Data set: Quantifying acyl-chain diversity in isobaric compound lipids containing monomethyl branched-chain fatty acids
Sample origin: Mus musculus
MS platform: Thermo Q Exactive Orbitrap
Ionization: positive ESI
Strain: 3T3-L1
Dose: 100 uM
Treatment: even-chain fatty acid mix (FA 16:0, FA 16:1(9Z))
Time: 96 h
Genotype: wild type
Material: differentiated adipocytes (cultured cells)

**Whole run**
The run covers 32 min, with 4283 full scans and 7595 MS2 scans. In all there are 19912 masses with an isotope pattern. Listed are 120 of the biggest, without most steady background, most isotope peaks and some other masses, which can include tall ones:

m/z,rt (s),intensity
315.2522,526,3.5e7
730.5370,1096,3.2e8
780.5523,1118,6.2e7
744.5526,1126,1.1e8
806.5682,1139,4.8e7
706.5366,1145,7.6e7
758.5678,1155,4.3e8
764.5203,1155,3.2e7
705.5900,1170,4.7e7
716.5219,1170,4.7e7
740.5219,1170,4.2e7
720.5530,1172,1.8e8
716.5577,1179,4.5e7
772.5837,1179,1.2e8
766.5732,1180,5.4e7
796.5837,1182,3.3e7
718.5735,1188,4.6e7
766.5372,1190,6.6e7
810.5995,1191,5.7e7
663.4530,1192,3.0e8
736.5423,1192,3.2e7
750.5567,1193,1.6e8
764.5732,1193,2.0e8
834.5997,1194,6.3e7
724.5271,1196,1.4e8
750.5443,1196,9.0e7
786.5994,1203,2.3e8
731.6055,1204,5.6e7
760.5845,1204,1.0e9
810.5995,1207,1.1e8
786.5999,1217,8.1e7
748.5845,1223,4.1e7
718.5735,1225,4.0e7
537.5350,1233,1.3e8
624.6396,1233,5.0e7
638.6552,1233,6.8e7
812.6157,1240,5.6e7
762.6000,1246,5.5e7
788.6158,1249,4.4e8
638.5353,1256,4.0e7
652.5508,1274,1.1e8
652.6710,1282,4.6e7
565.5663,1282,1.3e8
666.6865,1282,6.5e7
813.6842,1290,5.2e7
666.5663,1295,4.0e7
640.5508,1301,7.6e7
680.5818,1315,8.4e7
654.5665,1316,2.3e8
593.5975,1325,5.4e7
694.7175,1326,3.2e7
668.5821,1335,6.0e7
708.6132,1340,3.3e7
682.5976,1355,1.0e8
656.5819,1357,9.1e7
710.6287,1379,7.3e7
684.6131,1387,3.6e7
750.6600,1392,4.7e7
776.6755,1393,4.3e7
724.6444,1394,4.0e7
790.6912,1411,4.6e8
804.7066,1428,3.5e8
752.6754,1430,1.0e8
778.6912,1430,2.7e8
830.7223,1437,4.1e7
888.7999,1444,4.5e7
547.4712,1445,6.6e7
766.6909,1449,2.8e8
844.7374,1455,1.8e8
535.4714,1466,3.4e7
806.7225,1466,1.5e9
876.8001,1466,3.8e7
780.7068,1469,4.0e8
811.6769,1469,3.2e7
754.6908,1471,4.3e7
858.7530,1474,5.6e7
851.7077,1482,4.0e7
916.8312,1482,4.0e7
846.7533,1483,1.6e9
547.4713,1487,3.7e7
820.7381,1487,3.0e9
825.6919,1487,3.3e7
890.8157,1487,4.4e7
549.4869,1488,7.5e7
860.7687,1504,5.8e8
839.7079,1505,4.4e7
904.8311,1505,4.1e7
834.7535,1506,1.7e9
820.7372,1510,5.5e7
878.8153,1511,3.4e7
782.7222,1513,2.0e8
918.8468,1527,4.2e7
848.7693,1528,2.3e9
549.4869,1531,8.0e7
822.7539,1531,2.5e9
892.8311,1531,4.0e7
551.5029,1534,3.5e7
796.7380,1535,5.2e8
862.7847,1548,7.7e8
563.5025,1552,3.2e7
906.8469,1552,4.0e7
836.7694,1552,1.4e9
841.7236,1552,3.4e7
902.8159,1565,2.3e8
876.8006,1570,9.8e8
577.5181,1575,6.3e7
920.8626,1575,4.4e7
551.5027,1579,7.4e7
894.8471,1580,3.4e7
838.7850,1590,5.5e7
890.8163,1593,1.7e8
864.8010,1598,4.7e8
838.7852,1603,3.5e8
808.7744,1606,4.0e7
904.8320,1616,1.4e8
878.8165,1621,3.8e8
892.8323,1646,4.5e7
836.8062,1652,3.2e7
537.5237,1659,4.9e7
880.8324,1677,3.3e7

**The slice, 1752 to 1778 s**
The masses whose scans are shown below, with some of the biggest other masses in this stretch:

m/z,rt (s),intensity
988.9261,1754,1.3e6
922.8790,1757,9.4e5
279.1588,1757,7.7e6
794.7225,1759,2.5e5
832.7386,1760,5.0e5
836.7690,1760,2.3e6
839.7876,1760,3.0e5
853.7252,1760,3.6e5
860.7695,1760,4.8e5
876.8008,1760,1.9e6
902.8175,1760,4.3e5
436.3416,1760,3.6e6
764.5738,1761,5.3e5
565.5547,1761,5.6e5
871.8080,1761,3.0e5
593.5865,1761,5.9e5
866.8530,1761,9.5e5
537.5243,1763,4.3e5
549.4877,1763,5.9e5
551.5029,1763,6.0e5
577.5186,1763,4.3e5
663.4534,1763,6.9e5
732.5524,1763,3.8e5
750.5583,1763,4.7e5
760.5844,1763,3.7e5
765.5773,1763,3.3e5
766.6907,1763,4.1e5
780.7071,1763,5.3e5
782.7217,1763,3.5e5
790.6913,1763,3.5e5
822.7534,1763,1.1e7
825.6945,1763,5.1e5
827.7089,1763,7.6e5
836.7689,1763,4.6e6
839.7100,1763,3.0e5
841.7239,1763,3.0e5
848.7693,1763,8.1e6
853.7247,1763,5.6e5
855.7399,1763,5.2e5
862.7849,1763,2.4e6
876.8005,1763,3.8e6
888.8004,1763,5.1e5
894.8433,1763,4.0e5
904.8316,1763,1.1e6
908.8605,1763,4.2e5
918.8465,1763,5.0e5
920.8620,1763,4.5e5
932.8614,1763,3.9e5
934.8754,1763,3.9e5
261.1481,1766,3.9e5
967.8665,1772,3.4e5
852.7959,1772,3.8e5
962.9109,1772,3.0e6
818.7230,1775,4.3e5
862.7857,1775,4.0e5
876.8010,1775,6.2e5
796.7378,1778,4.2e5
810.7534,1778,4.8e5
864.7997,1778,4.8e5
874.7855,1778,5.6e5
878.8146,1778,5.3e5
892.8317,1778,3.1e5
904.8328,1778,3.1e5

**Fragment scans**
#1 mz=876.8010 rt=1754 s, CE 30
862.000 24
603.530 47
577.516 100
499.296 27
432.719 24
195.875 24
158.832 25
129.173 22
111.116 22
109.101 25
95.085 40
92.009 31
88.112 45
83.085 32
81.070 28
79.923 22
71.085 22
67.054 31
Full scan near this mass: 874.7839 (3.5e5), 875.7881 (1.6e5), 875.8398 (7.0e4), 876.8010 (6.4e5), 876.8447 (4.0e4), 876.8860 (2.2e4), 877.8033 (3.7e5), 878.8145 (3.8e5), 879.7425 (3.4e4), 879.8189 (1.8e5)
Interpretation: The ion is C55H106NO6+.
Assigned peaks:
- 577.516 C37H69O4+
- 111.116 C8H15+
- 109.101 C8H13+
- 95.085 C7H11+
- 83.085 C6H11+
- 81.070 C6H9+
- 71.085 C5H11+
- 67.054 C5H7+

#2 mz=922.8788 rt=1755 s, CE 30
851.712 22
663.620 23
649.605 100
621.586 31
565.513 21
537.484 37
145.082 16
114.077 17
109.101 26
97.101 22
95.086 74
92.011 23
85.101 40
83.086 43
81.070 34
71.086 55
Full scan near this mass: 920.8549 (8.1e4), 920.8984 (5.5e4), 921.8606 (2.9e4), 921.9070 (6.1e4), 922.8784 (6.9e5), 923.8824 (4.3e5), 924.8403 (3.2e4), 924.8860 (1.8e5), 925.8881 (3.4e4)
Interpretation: The ion is C58H116NO6+.
Assigned peaks:
- 109.101 C8H13+
- 97.101 C7H13+
- 95.086 C7H11+
- 85.101 C6H13+
- 83.086 C6H11+
- 81.070 C6H9+
- 71.086 C5H11+

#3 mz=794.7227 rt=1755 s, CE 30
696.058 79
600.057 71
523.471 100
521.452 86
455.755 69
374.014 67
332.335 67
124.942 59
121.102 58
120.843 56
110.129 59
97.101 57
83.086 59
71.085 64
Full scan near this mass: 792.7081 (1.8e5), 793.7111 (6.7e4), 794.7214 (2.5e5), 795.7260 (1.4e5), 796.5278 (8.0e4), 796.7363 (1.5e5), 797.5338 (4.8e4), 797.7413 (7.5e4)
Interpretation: Tentative composition C49H96NO6+.

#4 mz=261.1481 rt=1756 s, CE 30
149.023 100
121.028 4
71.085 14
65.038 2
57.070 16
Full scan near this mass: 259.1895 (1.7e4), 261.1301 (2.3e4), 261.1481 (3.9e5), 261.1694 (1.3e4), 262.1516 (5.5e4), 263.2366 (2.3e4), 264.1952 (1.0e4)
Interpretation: The ion is C16H21O3+. Likely class: Benzene and substituted derivatives.
Assigned peaks:
- 149.023 C8H5O3+ (loss of C8H16)
- 71.085 C5H11+ (loss of C11H10O3)
- 57.070 C4H9+

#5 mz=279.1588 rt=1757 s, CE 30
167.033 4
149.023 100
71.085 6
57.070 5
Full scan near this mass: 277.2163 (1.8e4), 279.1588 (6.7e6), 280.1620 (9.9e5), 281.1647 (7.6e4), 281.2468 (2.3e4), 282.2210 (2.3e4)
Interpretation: [M+H]+ of C16H22O4; best candidate, uncertain: MEHP, CCCCC(CC)COC(=O)c1ccccc1C(=O)O. Likely class: Benzene and substituted derivatives.
Assigned peaks:
- 149.023 C8H5O3+ (loss of C8H18O)
- 71.085 C5H11+
- 57.070 C4H9+
Candidates for C16H22O4 [M+H]+, with the chance of each:
- 0.66 MEHP, CCCCC(CC)COC(=O)c1ccccc1C(=O)O
- 0.04 Octyl hydrogen phthalate, CCCCCCCCOC(=O)c1ccccc1C(=O)O
- 0.30 none of these

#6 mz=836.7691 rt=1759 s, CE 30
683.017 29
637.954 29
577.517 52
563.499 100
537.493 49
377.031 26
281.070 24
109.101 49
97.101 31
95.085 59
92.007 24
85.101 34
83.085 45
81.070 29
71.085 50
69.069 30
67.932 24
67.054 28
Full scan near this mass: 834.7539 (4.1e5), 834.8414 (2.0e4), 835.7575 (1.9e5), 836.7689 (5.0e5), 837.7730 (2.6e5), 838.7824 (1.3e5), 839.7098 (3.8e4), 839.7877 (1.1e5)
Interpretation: The ion is C52H102NO6+.
Assigned peaks:
- 577.517 C37H69O4+
- 109.101 C8H13+
- 97.101 C7H13+
- 95.085 C7H11+
- 85.101 C6H13+
- 83.085 C6H11+
- 81.070 C6H9+
- 71.085 C5H11+
- 69.069 C5H9+
- 67.054 C5H7+

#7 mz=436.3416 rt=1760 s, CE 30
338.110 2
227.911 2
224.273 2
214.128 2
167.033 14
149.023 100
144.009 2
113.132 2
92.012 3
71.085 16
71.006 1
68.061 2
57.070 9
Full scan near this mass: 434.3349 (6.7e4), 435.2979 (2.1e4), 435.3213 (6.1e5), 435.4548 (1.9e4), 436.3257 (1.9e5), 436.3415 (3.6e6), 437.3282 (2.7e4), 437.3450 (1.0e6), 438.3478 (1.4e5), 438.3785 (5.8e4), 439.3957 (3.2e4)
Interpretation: Ion C26H46NO4+, likely [M+NH4]+ of C26H42O4; structure open.
Assigned peaks:
- 167.033 C8H7O4+
- 149.023 C8H5O3+
- 71.085 C5H11+
- 57.070 C4H9+
Candidates for C26H42O4 [M+NH4]+, with the chance of each:
- 0.11 Dinonyl phthalate, CCCCCCCCCOC(=O)c1ccccc1C(=O)OCCCCCCCCC
- 0.05 Octyl decyl phthalate, CCCCCCCCCCOC(=O)c1ccccc1C(=O)OCCCCCCCC
- 0.04 1-O-heptyl 2-O-undecyl benzene-1,2-dicarboxylate, CCCCCCCCCCCOC(=O)c1ccccc1C(=O)OCCCCCCC
- 0.03 bis(2-ethylheptyl) benzene-1,2-dicarboxylate, CCCCCC(CC)COC(=O)c1ccccc1C(=O)OCC(CC)CCCCC
- 0.77 none of these

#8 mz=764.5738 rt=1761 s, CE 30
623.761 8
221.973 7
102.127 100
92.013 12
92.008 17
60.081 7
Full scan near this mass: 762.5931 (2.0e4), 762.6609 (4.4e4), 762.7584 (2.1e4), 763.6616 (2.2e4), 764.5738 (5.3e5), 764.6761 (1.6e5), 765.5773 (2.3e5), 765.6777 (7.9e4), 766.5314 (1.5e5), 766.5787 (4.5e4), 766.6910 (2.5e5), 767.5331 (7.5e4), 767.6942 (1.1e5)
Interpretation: Small ions: 102.127 C6H16N+, 60.081 C3H10N+. Formula: undetermined. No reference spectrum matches.

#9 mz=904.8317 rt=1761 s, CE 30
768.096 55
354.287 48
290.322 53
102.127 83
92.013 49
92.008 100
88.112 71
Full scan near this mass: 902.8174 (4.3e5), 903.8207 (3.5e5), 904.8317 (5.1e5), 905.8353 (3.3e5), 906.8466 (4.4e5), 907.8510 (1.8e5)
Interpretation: Tentative composition C57H110NO6+. Much of the strong signal is not assigned to this ion.

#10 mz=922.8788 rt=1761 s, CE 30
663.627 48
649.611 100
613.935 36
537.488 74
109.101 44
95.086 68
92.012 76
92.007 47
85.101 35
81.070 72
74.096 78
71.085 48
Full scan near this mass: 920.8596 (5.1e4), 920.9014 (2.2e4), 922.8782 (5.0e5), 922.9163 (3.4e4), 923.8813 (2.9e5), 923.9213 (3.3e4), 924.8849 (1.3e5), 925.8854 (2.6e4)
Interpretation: The ion is C58H116NO6+.
Assigned peaks:
- 663.627 C43H83O4+
- 649.611 C42H81O4+
- 537.488 C34H65O4+
- 109.101 C8H13+
- 95.086 C7H11+
- 85.101 C6H13+
- 81.070 C6H9+
- 71.085 C5H11+

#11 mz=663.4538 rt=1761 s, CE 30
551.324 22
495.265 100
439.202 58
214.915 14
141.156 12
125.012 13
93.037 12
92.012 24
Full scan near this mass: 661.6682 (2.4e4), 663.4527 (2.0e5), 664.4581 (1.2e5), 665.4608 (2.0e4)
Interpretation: The ion is C42H64O4P+. A better scan would help confirm this.
Assigned peaks:
- 495.265 C30H40O4P+ (loss of C12H24)
- 439.202 C26H32O4P+
Candidates for C42H63O4P [M+H]+, with the chance of each:
- 0.33 Tris(2,4-di-tert-butylphenyl)phosphate, CC(C)(C)c1ccc(OP(=O)(Oc2ccc(C(C)(C)C)cc2C(C)(C)C)Oc2ccc(C(C)(C)C)cc2C(C)(C)C)c(C(C)(C)C)c1
- 0.05 tris(2,3-ditert-butylphenyl) phosphate, CC(C)(C)c1cccc(OP(=O)(Oc2cccc(C(C)(C)C)c2C(C)(C)C)Oc2cccc(C(C)(C)C)c2C(C)(C)C)c1C(C)(C)C
- 0.05 tris(2,6-ditert-butylphenyl) phosphate, CC(C)(C)c1cccc(C(C)(C)C)c1OP(=O)(Oc1c(C(C)(C)C)cccc1C(C)(C)C)Oc1c(C(C)(C)C)cccc1C(C)(C)C
- 0.03 tris(2,5-ditert-butylphenyl) phosphate, CC(C)(C)c1ccc(C(C)(C)C)c(OP(=O)(Oc2cc(C(C)(C)C)ccc2C(C)(C)C)Oc2cc(C(C)(C)C)ccc2C(C)(C)C)c1
- 0.54 none of these

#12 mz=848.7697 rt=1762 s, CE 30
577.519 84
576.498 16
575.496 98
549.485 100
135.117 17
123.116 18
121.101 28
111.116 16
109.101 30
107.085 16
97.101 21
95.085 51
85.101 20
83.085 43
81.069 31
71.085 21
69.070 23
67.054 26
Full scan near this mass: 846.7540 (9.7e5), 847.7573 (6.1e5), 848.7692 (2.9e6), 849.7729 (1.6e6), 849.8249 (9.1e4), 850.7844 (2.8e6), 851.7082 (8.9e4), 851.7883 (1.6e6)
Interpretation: Ion C53H102NO6+, likely [M+NH4]+ of C53H98O6; structure open. Likely class: Glycerolipids.
Assigned peaks:
- 577.519 C37H69O4+
- 549.485 C35H65O4+
- 135.117 C10H15+
- 123.116 C9H15+
- 121.101 C9H13+
- 111.116 C8H15+
- 109.101 C8H13+
- 107.085 C8H11+
- 97.101 C7H13+
- 95.085 C7H11+
- 85.101 C6H13+
- 83.085 C6H11+
- 81.069 C6H9+
- 71.085 C5H11+
- 69.070 C5H9+
- 67.054 C5H7+

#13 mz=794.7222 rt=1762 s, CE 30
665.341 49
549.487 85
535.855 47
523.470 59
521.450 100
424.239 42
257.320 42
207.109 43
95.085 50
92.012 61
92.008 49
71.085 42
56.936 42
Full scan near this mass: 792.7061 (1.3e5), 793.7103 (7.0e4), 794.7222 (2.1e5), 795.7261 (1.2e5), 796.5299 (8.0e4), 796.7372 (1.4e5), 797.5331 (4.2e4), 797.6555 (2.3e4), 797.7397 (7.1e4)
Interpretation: The ion is C49H96NO6+.

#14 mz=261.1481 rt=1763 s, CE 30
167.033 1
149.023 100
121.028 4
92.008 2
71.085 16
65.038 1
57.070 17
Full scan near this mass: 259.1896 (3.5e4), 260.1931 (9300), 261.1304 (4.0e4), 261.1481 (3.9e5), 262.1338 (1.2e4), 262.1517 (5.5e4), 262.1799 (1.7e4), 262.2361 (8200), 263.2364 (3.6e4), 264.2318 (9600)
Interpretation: The ion is C16H21O3+.
Assigned peaks:
- 149.023 C8H5O3+ (loss of C8H16)
- 71.085 C5H11+ (loss of C11H10O3)
- 57.070 C4H9+

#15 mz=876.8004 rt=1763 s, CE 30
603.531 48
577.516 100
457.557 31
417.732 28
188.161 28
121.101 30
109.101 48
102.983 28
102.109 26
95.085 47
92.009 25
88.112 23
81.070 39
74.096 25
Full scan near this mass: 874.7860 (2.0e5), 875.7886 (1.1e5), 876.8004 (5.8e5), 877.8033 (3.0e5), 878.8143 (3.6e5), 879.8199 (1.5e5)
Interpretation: The ion is C55H106NO6+.
Assigned peaks:
- 603.531 C39H71O4+
- 577.516 C37H69O4+
- 121.101 C9H13+
- 109.101 C8H13+
- 95.085 C7H11+
- 81.070 C6H9+

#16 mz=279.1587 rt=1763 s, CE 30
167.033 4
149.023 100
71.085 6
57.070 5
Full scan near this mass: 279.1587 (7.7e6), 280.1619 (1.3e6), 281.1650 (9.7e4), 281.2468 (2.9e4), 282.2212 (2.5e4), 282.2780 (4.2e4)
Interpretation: [M+H]+ of C16H22O4; best candidate, uncertain: MEHP, CCCCC(CC)COC(=O)c1ccccc1C(=O)O.
Assigned peaks:
- 167.033 C8H7O4+ (loss of C8H16)
- 149.023 C8H5O3+ (loss of C8H18O)
- 71.085 C5H11+
- 57.070 C4H9+
Candidates for C16H22O4 [M+H]+, with the chance of each:
- 0.67 MEHP, CCCCC(CC)COC(=O)c1ccccc1C(=O)O
- 0.04 Octyl hydrogen phthalate, CCCCCCCCOC(=O)c1ccccc1C(=O)O
- 0.29 none of these

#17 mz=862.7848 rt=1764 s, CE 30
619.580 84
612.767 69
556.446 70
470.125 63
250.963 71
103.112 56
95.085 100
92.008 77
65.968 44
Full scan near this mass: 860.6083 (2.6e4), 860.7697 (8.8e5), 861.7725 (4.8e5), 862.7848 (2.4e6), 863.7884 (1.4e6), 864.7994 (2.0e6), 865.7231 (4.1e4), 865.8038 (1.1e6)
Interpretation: Tentative composition C54H104NO6+. Much of the strong signal is not assigned to this ion.

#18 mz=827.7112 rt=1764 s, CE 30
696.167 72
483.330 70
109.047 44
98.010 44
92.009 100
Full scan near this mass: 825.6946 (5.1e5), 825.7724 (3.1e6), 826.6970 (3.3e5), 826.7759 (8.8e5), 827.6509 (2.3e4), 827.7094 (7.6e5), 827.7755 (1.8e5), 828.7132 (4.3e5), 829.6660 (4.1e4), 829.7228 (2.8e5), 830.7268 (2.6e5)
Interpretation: Tentative composition C51H96NaO6+. This ion alone may not settle the call. Much of the strong signal is not assigned to this ion.

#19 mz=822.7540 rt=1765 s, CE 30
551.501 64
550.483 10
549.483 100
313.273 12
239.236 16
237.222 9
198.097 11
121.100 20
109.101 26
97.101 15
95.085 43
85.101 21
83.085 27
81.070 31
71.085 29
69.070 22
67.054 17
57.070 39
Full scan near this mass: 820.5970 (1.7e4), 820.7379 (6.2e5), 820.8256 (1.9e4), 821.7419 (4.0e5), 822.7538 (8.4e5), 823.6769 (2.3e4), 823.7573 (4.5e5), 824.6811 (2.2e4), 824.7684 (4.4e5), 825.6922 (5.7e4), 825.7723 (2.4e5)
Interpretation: triacylglycerol; TG 48:1; C51H96O6; [M+NH4]+. Only the total of carbons and double bonds is known.
Assigned peaks:
- 551.501 C35H67O4+
- 550.483 C34H64NO4+
- 313.273 C19H37O3+
- 239.236 C16H31O+
- 198.097 C6H16NO6+
- 121.100 C9H13+
- 109.101 C8H13+
- 97.101 C7H13+
- 95.085 C7H11+
- 85.101 C6H13+
- 83.085 C6H11+
- 81.070 C6H9+
- 71.085 C5H11+
- 69.070 C5H9+
- 67.054 C5H7+
- 57.070 C4H9+

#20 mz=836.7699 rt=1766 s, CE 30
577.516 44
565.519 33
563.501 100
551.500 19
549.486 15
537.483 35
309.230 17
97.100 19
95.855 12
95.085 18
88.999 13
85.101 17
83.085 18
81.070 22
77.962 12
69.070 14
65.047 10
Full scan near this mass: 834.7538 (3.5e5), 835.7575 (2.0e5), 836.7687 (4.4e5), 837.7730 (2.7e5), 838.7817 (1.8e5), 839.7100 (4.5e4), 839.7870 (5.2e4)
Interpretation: [M+NH4]+ of TG 49:1, C52H98O6 (rule-based lipid annotation). Sum composition; the individual chains are not resolved.
Assigned peaks:
- 577.516 C37H69O4+
- 565.519 C36H69O4+
- 563.501 C36H67O4+
- 551.500 C35H67O4+
- 549.486 C35H65O4+
- 309.230 C18H31NO3+•
- 97.100 C7H13+
- 95.085 C7H11+
- 85.101 C6H13+
- 83.085 C6H11+
- 81.070 C6H9+
- 69.070 C5H9+

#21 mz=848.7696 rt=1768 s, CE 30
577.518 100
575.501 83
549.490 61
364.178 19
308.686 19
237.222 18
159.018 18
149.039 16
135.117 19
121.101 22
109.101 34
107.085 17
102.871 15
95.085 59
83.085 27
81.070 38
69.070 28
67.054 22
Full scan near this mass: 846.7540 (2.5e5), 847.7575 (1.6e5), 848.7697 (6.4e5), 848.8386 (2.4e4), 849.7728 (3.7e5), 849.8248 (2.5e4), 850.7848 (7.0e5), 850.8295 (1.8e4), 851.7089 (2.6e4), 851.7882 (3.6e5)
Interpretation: Lipid: TG 50:2 (C53H98O6, [M+NH4]+).
Assigned peaks:
- 577.518 C37H69O4+
- 575.501 C37H67O4+
- 135.117 C10H15+
- 121.101 C9H13+
- 109.101 C8H13+
- 107.085 C8H11+
- 95.085 C7H11+
- 83.085 C6H11+
- 81.070 C6H9+
- 69.070 C5H9+
- 67.054 C5H7+

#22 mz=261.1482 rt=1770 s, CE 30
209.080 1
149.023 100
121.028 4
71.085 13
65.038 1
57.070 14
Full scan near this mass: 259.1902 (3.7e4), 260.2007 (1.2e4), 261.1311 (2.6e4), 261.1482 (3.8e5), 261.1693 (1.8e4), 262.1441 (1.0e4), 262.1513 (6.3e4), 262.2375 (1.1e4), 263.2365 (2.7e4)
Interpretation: The ion is C16H21O3+.
Assigned peaks:
- 149.023 C8H5O3+ (loss of C8H16)
- 71.085 C5H11+ (loss of C11H10O3)
- 57.070 C4H9+

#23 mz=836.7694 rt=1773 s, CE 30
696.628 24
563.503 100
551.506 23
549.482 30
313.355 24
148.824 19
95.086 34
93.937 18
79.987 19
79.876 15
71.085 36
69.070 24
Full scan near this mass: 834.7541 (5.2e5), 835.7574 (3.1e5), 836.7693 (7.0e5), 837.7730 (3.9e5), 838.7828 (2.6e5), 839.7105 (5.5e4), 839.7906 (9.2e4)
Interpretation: Ion C52H102NO6+, likely [M+NH4]+ of C52H98O6; structure open.
Assigned peaks:
- 563.503 C36H67O4+
- 95.086 C7H11+
- 71.085 C5H11+
- 69.070 C5H9+

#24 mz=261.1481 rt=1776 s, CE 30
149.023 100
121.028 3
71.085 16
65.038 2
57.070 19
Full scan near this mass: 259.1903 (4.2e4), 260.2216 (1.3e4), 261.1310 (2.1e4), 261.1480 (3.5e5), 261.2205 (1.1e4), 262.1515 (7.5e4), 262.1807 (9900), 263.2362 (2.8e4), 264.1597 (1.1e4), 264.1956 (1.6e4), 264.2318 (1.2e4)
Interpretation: The ion is C16H21O3+.
Assigned peaks:
- 149.023 C8H5O3+ (loss of C8H16)
- 71.085 C5H11+ (loss of C11H10O3)
- 57.070 C4H9+

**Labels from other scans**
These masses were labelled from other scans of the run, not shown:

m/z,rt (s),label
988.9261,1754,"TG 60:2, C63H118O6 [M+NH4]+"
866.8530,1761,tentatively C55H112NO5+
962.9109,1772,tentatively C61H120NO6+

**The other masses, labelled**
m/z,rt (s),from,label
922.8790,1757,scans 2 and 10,C58H116NO6+
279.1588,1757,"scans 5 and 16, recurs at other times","tentatively MEHP, C16H22O4 [M+H]+, usually a lab contaminant (perhaps background, or a peak's tail)"
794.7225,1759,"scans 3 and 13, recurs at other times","tentatively C49H96NO6+ (perhaps background, or a peak's tail)"
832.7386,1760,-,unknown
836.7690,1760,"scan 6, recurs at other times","C52H102NO6+ (perhaps background, or a peak's tail)"
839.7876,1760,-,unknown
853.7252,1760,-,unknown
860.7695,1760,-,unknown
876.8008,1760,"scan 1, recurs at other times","C55H106NO6+ (perhaps background, or a peak's tail)"
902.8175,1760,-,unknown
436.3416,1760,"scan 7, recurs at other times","probably C26H42O4 [M+NH4]+ (perhaps background, or a peak's tail)"
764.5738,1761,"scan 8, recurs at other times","unknown (perhaps background, or a peak's tail)"
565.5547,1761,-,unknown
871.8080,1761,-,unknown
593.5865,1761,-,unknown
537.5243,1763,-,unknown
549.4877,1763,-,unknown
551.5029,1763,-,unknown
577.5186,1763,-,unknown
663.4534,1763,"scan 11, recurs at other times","probably C42H64O4P+ (perhaps background, or a peak's tail)"
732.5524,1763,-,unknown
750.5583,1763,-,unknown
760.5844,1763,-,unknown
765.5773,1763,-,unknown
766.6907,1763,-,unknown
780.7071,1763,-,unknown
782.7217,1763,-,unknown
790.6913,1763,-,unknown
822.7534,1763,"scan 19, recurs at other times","TG 48:1, C51H96O6 [M+NH4]+ (perhaps background, or a peak's tail)"
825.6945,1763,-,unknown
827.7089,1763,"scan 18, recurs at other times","tentatively C51H96NaO6+ (the spectrum may be mixed) (perhaps background, or a peak's tail)"
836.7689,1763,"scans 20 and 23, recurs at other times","TG 49:1, C52H98O6 [M+NH4]+ (perhaps background, or a peak's tail)"
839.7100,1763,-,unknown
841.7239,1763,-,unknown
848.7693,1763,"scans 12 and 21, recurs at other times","TG 50:2, C53H98O6 [M+NH4]+ (perhaps background, or a peak's tail)"
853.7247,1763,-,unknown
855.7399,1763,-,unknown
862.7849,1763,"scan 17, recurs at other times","tentatively C54H104NO6+ (the spectrum may be mixed) (perhaps background, or a peak's tail)"
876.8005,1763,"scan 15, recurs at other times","C55H106NO6+ (perhaps background, or a peak's tail)"
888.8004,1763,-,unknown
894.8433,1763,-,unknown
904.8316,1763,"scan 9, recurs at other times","tentatively C57H110NO6+ (the spectrum may be mixed) (perhaps background, or a peak's tail)"
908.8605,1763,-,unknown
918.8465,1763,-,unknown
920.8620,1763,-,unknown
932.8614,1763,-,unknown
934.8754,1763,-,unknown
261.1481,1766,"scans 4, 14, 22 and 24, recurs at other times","C16H21O3+ (perhaps background, or a peak's tail)"
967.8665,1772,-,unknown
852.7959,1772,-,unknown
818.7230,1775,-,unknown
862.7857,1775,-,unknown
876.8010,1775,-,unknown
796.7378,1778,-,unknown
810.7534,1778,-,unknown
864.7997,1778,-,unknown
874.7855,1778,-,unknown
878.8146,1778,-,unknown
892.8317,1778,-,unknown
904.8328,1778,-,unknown